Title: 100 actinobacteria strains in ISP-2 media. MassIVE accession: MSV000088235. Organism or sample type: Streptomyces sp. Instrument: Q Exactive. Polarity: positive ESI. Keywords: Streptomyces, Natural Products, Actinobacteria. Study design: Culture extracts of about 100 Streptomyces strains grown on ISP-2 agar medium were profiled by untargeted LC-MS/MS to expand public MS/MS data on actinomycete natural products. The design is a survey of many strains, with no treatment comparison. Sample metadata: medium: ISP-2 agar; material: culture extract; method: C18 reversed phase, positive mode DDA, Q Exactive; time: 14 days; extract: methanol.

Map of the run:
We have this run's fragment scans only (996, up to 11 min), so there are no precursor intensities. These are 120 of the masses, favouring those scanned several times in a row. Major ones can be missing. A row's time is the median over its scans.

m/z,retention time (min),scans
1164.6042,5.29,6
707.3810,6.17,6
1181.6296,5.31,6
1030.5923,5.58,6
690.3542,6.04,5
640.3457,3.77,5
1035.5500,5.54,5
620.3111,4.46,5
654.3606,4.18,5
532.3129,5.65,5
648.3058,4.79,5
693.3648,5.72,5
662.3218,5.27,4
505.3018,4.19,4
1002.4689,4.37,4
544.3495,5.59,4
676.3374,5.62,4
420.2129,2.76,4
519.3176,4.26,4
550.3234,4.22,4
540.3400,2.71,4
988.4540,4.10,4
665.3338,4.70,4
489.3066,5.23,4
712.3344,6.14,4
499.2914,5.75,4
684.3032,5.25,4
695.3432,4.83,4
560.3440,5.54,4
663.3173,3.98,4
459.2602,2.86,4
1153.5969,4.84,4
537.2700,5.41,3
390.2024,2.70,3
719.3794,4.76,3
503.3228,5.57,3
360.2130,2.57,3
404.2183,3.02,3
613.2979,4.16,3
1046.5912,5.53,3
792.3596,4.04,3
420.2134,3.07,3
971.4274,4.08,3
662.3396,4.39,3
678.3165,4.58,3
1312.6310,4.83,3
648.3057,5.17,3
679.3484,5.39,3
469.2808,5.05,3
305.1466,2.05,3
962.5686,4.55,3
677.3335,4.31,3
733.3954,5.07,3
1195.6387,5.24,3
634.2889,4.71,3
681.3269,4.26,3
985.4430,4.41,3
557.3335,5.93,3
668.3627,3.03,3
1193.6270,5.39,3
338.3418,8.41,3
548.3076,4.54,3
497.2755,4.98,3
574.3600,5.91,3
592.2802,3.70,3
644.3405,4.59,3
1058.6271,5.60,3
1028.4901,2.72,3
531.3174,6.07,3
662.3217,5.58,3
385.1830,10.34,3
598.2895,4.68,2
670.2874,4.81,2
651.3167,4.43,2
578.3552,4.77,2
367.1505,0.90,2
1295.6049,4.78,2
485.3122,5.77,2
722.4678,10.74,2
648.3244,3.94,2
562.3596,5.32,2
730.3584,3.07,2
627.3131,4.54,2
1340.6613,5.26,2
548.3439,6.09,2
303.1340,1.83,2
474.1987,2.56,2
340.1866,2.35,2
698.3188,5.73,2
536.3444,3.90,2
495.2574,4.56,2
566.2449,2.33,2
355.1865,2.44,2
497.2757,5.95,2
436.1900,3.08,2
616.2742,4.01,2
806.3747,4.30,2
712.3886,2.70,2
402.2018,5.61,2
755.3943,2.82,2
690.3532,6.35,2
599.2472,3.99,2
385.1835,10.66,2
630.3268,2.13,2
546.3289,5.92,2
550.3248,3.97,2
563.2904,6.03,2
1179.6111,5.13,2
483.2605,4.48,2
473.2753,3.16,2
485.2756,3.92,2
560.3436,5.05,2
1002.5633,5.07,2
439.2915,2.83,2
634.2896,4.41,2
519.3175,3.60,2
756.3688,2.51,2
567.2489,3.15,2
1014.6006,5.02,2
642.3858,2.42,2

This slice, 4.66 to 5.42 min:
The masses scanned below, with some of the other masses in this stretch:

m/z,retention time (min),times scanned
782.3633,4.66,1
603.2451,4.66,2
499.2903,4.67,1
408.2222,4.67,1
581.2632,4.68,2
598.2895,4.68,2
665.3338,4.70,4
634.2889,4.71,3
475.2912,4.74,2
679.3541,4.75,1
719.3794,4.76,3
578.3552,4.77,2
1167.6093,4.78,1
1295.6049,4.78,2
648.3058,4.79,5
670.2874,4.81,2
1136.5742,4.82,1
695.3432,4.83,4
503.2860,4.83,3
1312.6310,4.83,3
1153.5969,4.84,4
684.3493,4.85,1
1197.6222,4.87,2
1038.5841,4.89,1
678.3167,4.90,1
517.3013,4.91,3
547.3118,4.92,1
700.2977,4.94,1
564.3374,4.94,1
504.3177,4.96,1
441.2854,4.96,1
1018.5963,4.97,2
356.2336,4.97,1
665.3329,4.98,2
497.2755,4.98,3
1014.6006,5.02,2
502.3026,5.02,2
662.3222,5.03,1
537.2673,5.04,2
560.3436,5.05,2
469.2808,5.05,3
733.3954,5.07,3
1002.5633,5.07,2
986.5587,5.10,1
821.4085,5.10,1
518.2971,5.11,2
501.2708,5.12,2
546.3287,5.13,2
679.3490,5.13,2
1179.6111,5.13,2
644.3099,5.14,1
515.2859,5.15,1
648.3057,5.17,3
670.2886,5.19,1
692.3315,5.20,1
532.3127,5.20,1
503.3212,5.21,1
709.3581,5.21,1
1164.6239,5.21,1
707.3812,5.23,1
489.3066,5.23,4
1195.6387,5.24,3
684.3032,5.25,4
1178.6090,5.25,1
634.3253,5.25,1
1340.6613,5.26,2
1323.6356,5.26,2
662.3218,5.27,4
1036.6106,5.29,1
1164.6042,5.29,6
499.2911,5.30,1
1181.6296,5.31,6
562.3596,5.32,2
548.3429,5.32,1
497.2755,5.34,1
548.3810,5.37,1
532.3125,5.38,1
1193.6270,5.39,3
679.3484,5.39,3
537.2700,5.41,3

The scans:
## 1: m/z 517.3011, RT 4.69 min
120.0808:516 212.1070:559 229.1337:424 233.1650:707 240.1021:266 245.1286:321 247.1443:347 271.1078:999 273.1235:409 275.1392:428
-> Likely formula C27H40N4O6 ([M+H]+, ion C27H41N4O6+). Class: Carboxylic acids and derivatives.
Peak formulas, by exact mass: 275.1392 C15H19N2O3+; 273.1235 C15H17N2O3+; 271.1078 C15H15N2O3+; 247.1443 C14H19N2O2+; 245.1286 C14H17N2O2+; 240.1021 C15H14NO2+; 233.1650 C14H21N2O+; 229.1337 C14H17N2O+; 212.1070 C14H14NO+

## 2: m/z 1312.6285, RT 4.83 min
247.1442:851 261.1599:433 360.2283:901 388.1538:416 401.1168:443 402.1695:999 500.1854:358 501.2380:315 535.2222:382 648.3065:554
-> Likely formula C31H45N5O8S ([2M+NH4]+, ion C62H94N11O16S2+). Class: Carboxylic acids and derivatives. Another ion of the same compound would help confirm this.

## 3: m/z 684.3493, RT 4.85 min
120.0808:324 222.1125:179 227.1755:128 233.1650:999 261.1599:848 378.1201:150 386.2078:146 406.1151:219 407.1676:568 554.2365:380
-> Tentative composition C37H46N7O6+.
Peak formulas, by exact mass: 407.1676 C17H23N6O6+; 406.1151 C20H16N5O5+; 378.1201 C19H16N5O4+; 261.1599 C15H21N2O2+; 233.1650 C14H21N2O+; 227.1755 C12H23N2O2+; 222.1125 C12H16NO3+
Structure candidates for C37H45N7O6 [M+H]+, most likely first: CC(C)CC(NC(=O)C(Cc1ccccc1)NC(=O)C(Cc1c[nH]c2ccccc12)NC(=O)CNC(=O)C(N)Cc1ccc(O)cc1)C(N)=O: 0.29; none of these: 0.71

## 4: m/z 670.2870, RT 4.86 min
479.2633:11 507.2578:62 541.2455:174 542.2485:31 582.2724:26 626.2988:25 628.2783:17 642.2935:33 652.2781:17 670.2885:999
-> Tentative composition C31H45N5NaO8S+.
Peak formulas, by exact mass: 670.2885 precursor; 652.2781 C31H43N5NaO7S+ loss of H2O; 642.2935 C30H45N5NaO7S+ loss of CO; 628.2783 C29H43N5NaO7S+ loss of C2H2O; 626.2988 C30H45N5NaO6S+ loss of CO2; 541.2455 C26H38N4NaO5S+

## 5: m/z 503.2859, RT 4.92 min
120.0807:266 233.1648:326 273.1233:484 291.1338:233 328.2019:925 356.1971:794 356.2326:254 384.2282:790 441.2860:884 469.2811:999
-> Tentative composition C26H39N4O6+.
Peak formulas, by exact mass: 441.2860 C25H37N4O3+ loss of CH2O3; 384.2282 C22H30N3O3+; 356.2326 C21H30N3O2+; 356.1971 C20H26N3O3+; 328.2019 C19H26N3O2+; 291.1338 C15H19N2O4+; 273.1233 C15H17N2O3+; 233.1648 C14H21N2O+

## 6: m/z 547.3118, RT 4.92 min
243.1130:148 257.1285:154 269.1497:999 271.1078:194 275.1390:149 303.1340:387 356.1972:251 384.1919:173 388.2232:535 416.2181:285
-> Tentative composition C28H43N4O7+.
Peak formulas, by exact mass: 416.2181 C22H30N3O5+; 388.2232 C21H30N3O4+; 384.1919 C21H26N3O4+; 356.1972 C20H26N3O3+; 303.1340 C16H19N2O4+; 275.1390 C15H19N2O3+; 271.1078 C15H15N2O3+; 269.1497 C13H21N2O4+; 257.1285 C15H17N2O2+; 243.1130 C14H15N2O2+

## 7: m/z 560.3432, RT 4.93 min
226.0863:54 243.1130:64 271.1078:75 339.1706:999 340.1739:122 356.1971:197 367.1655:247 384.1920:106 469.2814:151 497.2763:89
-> Tentative composition C29H46N5O6+. Another ion of the same compound would help confirm this.
Peak formulas, by exact mass: 497.2763 C27H37N4O5+; 469.2814 C26H37N4O4+ loss of C3H9NO2; 384.1920 C21H26N3O4+; 356.1971 C20H26N3O3+; 339.1706 C20H23N2O3+; 271.1078 C15H15N2O3+; 243.1130 C14H15N2O2+; 226.0863 C14H12NO2+

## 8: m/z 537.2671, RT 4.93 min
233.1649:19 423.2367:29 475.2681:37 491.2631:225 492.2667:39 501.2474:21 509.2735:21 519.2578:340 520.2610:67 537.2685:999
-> Tentative composition C27H38N4NaO6+. Another ion of the same compound would help confirm this.
Peak formulas, by exact mass: 537.2685 precursor; 519.2578 C27H36N4NaO5+ loss of H2O; 509.2735 C26H38N4NaO5+ loss of CO; 491.2631 C26H36N4NaO4+ loss of CH2O2; 475.2681 C26H36N4NaO3+ loss of CH2O3; 423.2367 C22H32N4NaO3+; 233.1649 C14H21N2O+

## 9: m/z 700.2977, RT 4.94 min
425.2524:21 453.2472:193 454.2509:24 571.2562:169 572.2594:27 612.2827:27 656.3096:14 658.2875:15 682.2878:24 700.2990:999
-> Likely formula C32H47N5O9S ([M+Na]+, ion C32H47N5NaO9S+). Another ion of the same compound would help confirm this.
Peak formulas, by exact mass: 700.2990 precursor; 682.2878 C32H45N5NaO8S+ loss of H2O; 658.2875 C30H45N5NaO8S+ loss of C2H2O; 656.3096 C31H47N5NaO7S+ loss of CO2; 571.2562 C27H40N4NaO6S+

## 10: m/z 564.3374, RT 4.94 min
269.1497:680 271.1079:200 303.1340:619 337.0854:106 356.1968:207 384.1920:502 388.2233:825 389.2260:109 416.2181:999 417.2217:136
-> Tentative composition C28H46N5O7+.
Peak formulas, by exact mass: 416.2181 C22H30N3O5+; 388.2233 C21H30N3O4+; 384.1920 C23H28O5+•; 356.1968 C20H26N3O3+; 303.1340 C16H19N2O4+; 271.1079 C15H15N2O3+; 269.1497 C13H21N2O4+

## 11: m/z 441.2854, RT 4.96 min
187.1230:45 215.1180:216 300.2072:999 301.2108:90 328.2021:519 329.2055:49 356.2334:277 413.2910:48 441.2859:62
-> Likely formula C25H36N4O3 ([M+H]+, ion C25H37N4O3+).
Peak formulas, by exact mass: 441.2859 precursor; 413.2910 C24H37N4O2+ loss of CO; 356.2334 C21H30N3O2+ loss of C4H7NO; 328.2021 C19H26N3O2+; 300.2072 C18H26N3O+; 215.1180 C13H15N2O+; 187.1230 C12H15N2+

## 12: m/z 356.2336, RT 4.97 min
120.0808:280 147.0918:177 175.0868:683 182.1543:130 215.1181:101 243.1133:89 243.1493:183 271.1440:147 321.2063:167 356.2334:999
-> Fragments with one fitting formula: 147.0918 C9H11N2+. Ranked ion formulas (unconfirmed): C21H30N3O2+, score 0.47.

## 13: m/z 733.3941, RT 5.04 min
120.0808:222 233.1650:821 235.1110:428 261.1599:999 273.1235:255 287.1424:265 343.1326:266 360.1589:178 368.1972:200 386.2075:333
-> Likely formula C36H56N6O8S ([M+H]+, ion C36H57N6O8S+).
Peak formulas, by exact mass: 261.1599 C15H21N2O2+; 233.1650 C14H21N2O+

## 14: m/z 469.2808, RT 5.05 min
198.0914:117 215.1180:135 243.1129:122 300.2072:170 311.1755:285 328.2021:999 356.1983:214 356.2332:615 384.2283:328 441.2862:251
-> Likely formula C26H36N4O4 ([M+H]+, ion C26H37N4O4+).
Peak formulas, by exact mass: 441.2862 C25H37N4O3+ loss of CO; 384.2283 C22H30N3O3+ loss of C4H7NO; 356.2332 C21H30N3O2+; 328.2021 C19H26N3O2+; 311.1755 C19H23N2O2+; 300.2072 C18H26N3O+; 243.1129 C14H15N2O2+; 215.1180 C13H15N2O+; 198.0914 C13H12NO+

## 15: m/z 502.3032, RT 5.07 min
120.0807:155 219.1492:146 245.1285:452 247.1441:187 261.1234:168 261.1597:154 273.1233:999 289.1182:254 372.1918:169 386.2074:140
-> Likely formula C26H36N4O5 ([M+NH4]+, ion C26H40N5O5+).
Peak formulas, by exact mass: 386.2074 C21H28N3O4+; 372.1918 C20H26N3O4+; 289.1182 C15H17N2O4+; 273.1233 C15H17N2O3+; 261.1597 C15H21N2O2+; 261.1234 C14H17N2O3+; 247.1441 C14H19N2O2+; 245.1285 C14H17N2O2+; 219.1492 C13H19N2O+

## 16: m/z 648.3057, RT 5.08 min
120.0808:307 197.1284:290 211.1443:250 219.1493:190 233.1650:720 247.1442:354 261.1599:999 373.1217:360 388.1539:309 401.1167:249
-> Likely formula C31H45N5O8S ([M+H]+, ion C31H46N5O8S+). Class: Carboxylic acids and derivatives.
Peak formulas, by exact mass: 401.1167 C20H21N2O5S+; 388.1539 C16H26N3O6S+; 373.1217 C19H21N2O4S+; 261.1599 C15H21N2O2+; 247.1442 C14H19N2O2+; 233.1650 C14H21N2O+; 219.1493 C13H19N2O+; 211.1443 C11H19N2O2+; 197.1284 C10H17N2O2+

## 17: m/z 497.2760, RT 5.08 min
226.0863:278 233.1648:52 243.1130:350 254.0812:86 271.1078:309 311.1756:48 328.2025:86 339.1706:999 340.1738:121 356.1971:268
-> Ion formula C27H37N4O5+; adduct and structure open.
Peak formulas, by exact mass: 356.1971 C20H26N3O3+; 339.1706 C20H23N2O3+; 328.2025 C19H26N3O2+; 311.1756 C19H23N2O2+; 271.1078 C15H15N2O3+; 254.0812 C15H12NO3+; 243.1130 C14H15N2O2+; 233.1648 C14H21N2O+; 226.0863 C14H12NO2+

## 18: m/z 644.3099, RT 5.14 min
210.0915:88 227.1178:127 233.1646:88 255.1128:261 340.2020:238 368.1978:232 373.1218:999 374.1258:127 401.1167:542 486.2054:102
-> Tentative composition C32H46N5O7S+. Another ion of the same compound would help confirm this.
Peak formulas, by exact mass: 486.2054 C25H32N3O5S+; 401.1167 C20H21N2O5S+; 373.1218 C19H21N2O4S+; 233.1646 C14H21N2O+

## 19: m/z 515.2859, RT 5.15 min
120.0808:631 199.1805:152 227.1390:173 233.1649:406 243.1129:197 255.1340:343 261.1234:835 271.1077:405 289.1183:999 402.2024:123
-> Likely formula C27H38N4O6 ([M+H]+, ion C27H39N4O6+). Class: Carboxylic acids and derivatives.
Peak formulas, by exact mass: 402.2024 C21H28N3O5+; 289.1183 C15H17N2O4+; 271.1077 C15H15N2O3+; 261.1234 C14H17N2O3+; 255.1340 C12H19N2O4+; 243.1129 C14H15N2O2+; 233.1649 C14H21N2O+; 227.1390 C11H19N2O3+; 199.1805 C11H23N2O+

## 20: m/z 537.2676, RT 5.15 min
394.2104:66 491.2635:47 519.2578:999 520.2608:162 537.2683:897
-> Likely formula C27H38N4O6 ([M+Na]+, ion C27H38N4NaO6+).
Peak formulas, by exact mass: 537.2683 precursor; 519.2578 C27H36N4NaO5+ loss of H2O; 491.2635 C26H36N4NaO4+ loss of CH2O2

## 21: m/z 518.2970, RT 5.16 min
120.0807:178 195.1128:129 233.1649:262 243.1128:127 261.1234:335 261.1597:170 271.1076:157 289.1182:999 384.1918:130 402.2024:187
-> Tentative composition C26H40N5O6+.
Peak formulas, by exact mass: 402.2024 C21H28N3O5+; 384.1918 C21H26N3O4+; 289.1182 C15H17N2O4+; 271.1076 C15H15N2O3+; 261.1597 C15H21N2O2+; 261.1234 C14H17N2O3+; 243.1128 C14H15N2O2+; 233.1649 C14H21N2O+; 195.1128 C10H15N2O2+

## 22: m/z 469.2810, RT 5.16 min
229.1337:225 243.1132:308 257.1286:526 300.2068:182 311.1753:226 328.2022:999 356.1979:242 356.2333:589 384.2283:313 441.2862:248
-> Likely formula C26H36N4O4 ([M+H]+, ion C26H37N4O4+).
Peak formulas, by exact mass: 441.2862 C25H37N4O3+ loss of CO; 384.2283 C22H30N3O3+ loss of C4H7NO; 356.2333 C21H30N3O2+; 356.1979 C20H26N3O3+; 328.2022 C19H26N3O2+; 311.1753 C19H23N2O2+; 300.2068 C18H26N3O+; 257.1286 C15H17N2O2+; 243.1132 C14H15N2O2+; 229.1337 C14H17N2O+

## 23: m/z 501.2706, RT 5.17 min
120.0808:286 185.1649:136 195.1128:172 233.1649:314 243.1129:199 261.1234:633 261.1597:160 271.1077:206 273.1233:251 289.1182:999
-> Likely formula C26H36N4O6 ([M+H]+, ion C26H37N4O6+). Class: Carboxylic acids and derivatives.
Peak formulas, by exact mass: 289.1182 C15H17N2O4+; 273.1233 C15H17N2O3+; 271.1077 C15H15N2O3+; 261.1597 C15H21N2O2+; 261.1234 C14H17N2O3+; 243.1129 C14H15N2O2+; 233.1649 C14H21N2O+; 195.1128 C10H15N2O2+; 185.1649 C10H21N2O+

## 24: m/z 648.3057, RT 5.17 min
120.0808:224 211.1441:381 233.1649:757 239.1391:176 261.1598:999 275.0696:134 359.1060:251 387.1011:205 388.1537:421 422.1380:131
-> Likely formula C31H45N5O8S ([M+H]+, ion C31H46N5O8S+).
Peak formulas, by exact mass: 422.1380 C19H24N3O6S+; 388.1537 C16H26N3O6S+; 387.1011 C19H19N2O5S+; 359.1060 C18H19N2O4S+; 261.1598 C15H21N2O2+; 239.1391 C12H19N2O3+; 233.1649 C14H21N2O+; 211.1441 C11H19N2O2+

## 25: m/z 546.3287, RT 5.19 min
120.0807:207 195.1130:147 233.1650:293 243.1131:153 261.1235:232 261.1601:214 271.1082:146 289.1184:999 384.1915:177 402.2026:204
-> Tentative composition C28H44N5O6+.
Peak formulas, by exact mass: 402.2026 C21H28N3O5+; 384.1915 C21H26N3O4+; 289.1184 C15H17N2O4+; 271.1082 C15H15N2O3+; 261.1601 C15H21N2O2+; 261.1235 C14H17N2O3+; 243.1131 C14H15N2O2+; 233.1650 C14H21N2O+; 195.1130 C10H15N2O2+

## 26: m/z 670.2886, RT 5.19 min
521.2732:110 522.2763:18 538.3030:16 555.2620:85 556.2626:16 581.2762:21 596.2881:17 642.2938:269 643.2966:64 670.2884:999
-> Elutes with scan 16, and together they fit one molecule, C31H45N5O8S, as [M+H]+ there and [M+Na]+ here. So this ion is probably C31H45N5NaO8S+.
Peak formulas, by exact mass: 670.2884 precursor; 642.2938 C30H45N5NaO7S+ loss of CO; 596.2881 C29H43N5NaO5S+ loss of C2H2O3

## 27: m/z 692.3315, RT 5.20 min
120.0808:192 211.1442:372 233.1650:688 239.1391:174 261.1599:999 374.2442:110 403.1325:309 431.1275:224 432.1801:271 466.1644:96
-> Likely formula C33H49N5O9S ([M+H]+, ion C33H50N5O9S+).
Peak formulas, by exact mass: 466.1644 C21H28N3O7S+; 432.1801 C18H30N3O7S+; 431.1275 C21H23N2O6S+; 403.1325 C20H23N2O5S+; 374.2442 C21H32N3O3+; 261.1599 C15H21N2O2+; 239.1391 C12H19N2O3+; 233.1650 C14H21N2O+; 211.1442 C11H19N2O2+

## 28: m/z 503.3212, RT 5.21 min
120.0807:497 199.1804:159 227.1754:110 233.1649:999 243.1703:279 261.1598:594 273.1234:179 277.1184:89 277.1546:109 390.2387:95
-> Likely formula C27H42N4O5 ([M+H]+, ion C27H43N4O5+).
Peak formulas, by exact mass: 390.2387 C21H32N3O4+; 277.1546 C15H21N2O3+; 277.1184 C14H17N2O4+; 273.1234 C15H17N2O3+; 261.1598 C15H21N2O2+; 243.1703 C12H23N2O3+; 233.1649 C14H21N2O+; 227.1754 C12H23N2O2+; 199.1804 C11H23N2O+
Structure candidates for C27H42N4O5 [M+H]+, most likely first: CCC(C)C1N=C(O)C(Cc2ccccc2)N=C(O)C(C(C)C(C)O)N=C(O)C(C(C)CC)N=C1O: 0.13; none of these: 0.87

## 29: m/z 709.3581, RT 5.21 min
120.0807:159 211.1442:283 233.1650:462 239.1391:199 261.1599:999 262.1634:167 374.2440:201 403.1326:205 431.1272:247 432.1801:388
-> Appears at about the same time as scan 27, and the two masses fit one molecule, C33H49N5O9S, as [M+H]+ there and [M+NH4]+ here. That would make the ion C33H53N6O9S+.
Peak formulas, by exact mass: 432.1801 C18H30N3O7S+; 431.1272 C21H23N2O6S+; 403.1326 C20H23N2O5S+; 374.2440 C21H32N3O3+; 261.1599 C15H21N2O2+; 239.1391 C12H19N2O3+; 233.1650 C14H21N2O+; 211.1442 C11H19N2O2+

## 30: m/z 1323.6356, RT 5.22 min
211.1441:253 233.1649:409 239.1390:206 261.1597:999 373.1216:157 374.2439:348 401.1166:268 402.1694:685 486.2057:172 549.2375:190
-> Likely formula C32H47N5O8S ([2M+H]+, ion C64H95N10O16S2+). Another ion of the same compound would help confirm this.
Peak formulas, by exact mass: 233.1649 C14H21N2O+

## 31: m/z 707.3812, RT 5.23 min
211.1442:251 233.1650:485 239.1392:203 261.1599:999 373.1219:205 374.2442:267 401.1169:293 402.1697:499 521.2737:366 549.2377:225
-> Tentative composition C42H51N4O6+.
Peak formulas, by exact mass: 549.2377 C34H33N2O5+; 521.2737 C29H37N4O5+; 402.1697 C25H24NO4+; 401.1169 C28H17O3+; 374.2442 C21H32N3O3+; 373.1219 C27H17O2+; 261.1599 C15H21N2O2+; 239.1392 C12H19N2O3+; 233.1650 C14H21N2O+; 211.1442 C11H19N2O2+

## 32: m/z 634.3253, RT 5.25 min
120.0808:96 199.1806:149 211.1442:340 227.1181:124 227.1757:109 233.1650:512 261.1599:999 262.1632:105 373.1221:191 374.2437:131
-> Not annotated.

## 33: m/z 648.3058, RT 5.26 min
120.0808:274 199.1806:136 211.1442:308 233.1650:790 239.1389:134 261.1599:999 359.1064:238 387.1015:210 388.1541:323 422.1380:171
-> Likely formula C31H45N5O8S ([M+H]+, ion C31H46N5O8S+).
Peak formulas, by exact mass: 422.1380 C19H24N3O6S+; 388.1541 C16H26N3O6S+; 387.1015 C19H19N2O5S+; 359.1064 C18H19N2O4S+; 261.1599 C15H21N2O2+; 239.1389 C12H19N2O3+; 233.1650 C14H21N2O+; 211.1442 C11H19N2O2+; 199.1806 C11H23N2O+

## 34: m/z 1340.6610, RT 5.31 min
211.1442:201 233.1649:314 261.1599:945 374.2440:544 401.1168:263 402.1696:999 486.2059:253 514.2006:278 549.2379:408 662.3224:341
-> Comes out with scan 30, and together they fit one molecule, C32H47N5O8S, as [2M+H]+ there and [2M+NH4]+ here. The ion is then C64H98N11O16S2+.
Peak formulas, by exact mass: 233.1649 C14H21N2O+

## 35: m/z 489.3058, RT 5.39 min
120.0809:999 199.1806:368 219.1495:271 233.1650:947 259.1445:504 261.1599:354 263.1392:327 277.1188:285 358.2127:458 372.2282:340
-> Likely formula C26H40N4O5 ([M+H]+, ion C26H41N4O5+).
Peak formulas, by exact mass: 372.2282 C21H30N3O3+; 358.2127 C20H28N3O3+; 277.1188 C14H17N2O4+; 263.1392 C14H19N2O3+; 261.1599 C15H21N2O2+; 259.1445 C15H19N2O2+; 233.1650 C14H21N2O+; 219.1495 C13H19N2O+; 199.1806 C11H23N2O+

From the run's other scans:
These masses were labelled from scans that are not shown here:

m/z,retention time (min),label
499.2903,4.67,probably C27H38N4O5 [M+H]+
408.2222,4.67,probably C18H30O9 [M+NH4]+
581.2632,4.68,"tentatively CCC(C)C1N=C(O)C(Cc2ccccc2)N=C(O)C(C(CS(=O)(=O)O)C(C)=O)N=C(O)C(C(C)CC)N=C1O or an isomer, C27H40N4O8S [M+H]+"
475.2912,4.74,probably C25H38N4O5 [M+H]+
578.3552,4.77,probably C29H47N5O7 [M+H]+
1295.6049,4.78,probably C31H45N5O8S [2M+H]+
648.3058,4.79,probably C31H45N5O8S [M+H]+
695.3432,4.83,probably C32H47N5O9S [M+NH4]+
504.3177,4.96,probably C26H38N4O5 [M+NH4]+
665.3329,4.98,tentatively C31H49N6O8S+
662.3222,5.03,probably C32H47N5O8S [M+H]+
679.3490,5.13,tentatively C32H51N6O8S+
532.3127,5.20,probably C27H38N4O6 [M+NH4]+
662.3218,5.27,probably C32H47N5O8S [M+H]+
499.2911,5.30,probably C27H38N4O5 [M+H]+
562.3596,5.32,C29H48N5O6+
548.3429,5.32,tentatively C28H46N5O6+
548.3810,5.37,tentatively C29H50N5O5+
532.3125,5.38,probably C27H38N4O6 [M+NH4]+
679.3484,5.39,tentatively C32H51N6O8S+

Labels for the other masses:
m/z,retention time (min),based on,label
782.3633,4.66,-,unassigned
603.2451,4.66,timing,probably [M+Na]+ of the molecule that gives 581.2632 (C27H40N4O8S)
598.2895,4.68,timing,probably [M+NH4]+ of the molecule that gives 581.2632 (C27H40N4O8S)
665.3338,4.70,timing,probably [M+NH4]+ of the molecule that gives 1295.6049 (C31H45N5O8S)
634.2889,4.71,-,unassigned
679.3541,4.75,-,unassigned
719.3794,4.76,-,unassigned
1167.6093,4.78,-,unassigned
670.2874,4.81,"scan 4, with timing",probably [M+Na]+ of the molecule that gives 648.3058 (C31H45N5O8S)
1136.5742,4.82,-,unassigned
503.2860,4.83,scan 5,tentatively C26H39N4O6+
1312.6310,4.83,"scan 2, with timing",probably [2M+NH4]+ of the molecule that gives 648.3058 (C31H45N5O8S)
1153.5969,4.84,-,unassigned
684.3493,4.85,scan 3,tentatively C37H46N7O6+
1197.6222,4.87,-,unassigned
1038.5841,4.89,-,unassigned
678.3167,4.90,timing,probably [M+H]+ of the molecule that gives 700.2977 (C32H47N5O9S)
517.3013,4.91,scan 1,probably C27H40N4O6 [M+H]+
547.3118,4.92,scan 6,tentatively C28H43N4O7+
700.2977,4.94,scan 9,probably C32H47N5O9S [M+Na]+
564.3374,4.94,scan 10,tentatively C28H46N5O7+
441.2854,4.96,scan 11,probably C25H36N4O3 [M+H]+
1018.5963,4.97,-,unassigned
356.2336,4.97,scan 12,unassigned
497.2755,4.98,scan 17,C27H37N4O5+
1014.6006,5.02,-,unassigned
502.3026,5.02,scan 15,probably C26H36N4O5 [M+NH4]+
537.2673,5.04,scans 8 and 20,probably C27H38N4O6 [M+Na]+
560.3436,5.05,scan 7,tentatively C29H46N5O6+
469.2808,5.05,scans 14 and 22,probably C26H36N4O4 [M+H]+
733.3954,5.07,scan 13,probably C36H56N6O8S [M+H]+
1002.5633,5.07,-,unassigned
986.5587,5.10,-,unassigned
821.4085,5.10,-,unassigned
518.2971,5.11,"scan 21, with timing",probably [M+NH4]+ of the molecule that gives 501.2708 (C26H36N4O6)
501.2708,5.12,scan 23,probably C26H36N4O6 [M+H]+
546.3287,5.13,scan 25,tentatively C28H44N5O6+
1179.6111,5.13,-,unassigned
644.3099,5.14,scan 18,tentatively C32H46N5O7S+
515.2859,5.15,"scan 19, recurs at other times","probably C27H38N4O6 [M+H]+ (perhaps background, or a peak's tail)"
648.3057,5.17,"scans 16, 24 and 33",probably C31H45N5O8S [M+H]+
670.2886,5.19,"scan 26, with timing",probably [M+Na]+ of the molecule that gives 648.3057 (C31H45N5O8S)
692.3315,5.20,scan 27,probably C33H49N5O9S [M+H]+
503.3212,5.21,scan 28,probably C27H42N4O5 [M+H]+
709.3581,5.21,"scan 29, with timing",probably [M+NH4]+ of the molecule that gives 692.3315 (C33H49N5O9S)
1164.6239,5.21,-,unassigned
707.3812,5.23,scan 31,tentatively C42H51N4O6+
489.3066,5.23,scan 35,probably C26H40N4O5 [M+H]+
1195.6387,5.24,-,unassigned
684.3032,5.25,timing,probably [M+Na]+ of the molecule that gives 662.3218 (C32H47N5O8S)
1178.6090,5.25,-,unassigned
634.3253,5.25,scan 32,unassigned
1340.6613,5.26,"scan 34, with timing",probably [2M+NH4]+ of the molecule that gives 662.3218 (C32H47N5O8S)
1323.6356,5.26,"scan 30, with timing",probably [2M+H]+ of the molecule that gives 662.3218 (C32H47N5O8S)
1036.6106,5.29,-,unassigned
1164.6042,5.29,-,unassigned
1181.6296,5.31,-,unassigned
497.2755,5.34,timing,probably [M+H-H2O]+ of the molecule that gives 532.3125 (C27H38N4O6)
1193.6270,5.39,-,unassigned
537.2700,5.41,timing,probably [M+Na]+ of the molecule that gives 532.3125 (C27H38N4O6)

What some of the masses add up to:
- At 4.68 min, 3 masses probably come from one molecule, tentatively CCC(C)C1N=C(O)C(Cc2ccccc2)N=C(O)C(C(CS(=O)(=O)O)C(C)=O)N=C(O)C(C(C)CC)N=C1O or an isomer (C27H40N4O8S): 581.2632 [M+H]+, 603.2451 [M+Na]+ and 598.2895 [M+NH4]+.
- At 4.78 min, 2 masses probably come from one molecule, C31H45N5O8S: 1295.6049 [2M+H]+ and 665.3338 [M+NH4]+.
- At 4.79 min, 3 masses probably come from one molecule, C31H45N5O8S: 648.3058 [M+H]+, 670.2874 [M+Na]+ and 1312.6310 [2M+NH4]+.
- At 4.94 min, 2 masses probably come from one molecule, C32H47N5O9S: 700.2977 [M+Na]+ and 678.3167 [M+H]+.
- At 5.12 min, 2 masses probably come from one molecule, C26H36N4O6: 501.2708 [M+H]+ and 518.2971 [M+NH4]+.
- At 5.17 min, 2 masses probably come from one molecule, C31H45N5O8S: 648.3057 [M+H]+ and 670.2886 [M+Na]+.
- At 5.20 min, 2 masses probably come from one molecule, C33H49N5O9S: 692.3315 [M+H]+ and 709.3581 [M+NH4]+.
- At 5.27 min, 4 masses probably come from one molecule, C32H47N5O8S: 662.3218 [M+H]+, 684.3032 [M+Na]+, 1323.6356 [2M+H]+ and 1340.6613 [2M+NH4]+.
- At 5.38 min, 3 masses probably come from one molecule, C27H38N4O6: 532.3125 [M+NH4]+, 537.2700 [M+Na]+ and 497.2755 [M+H-H2O]+.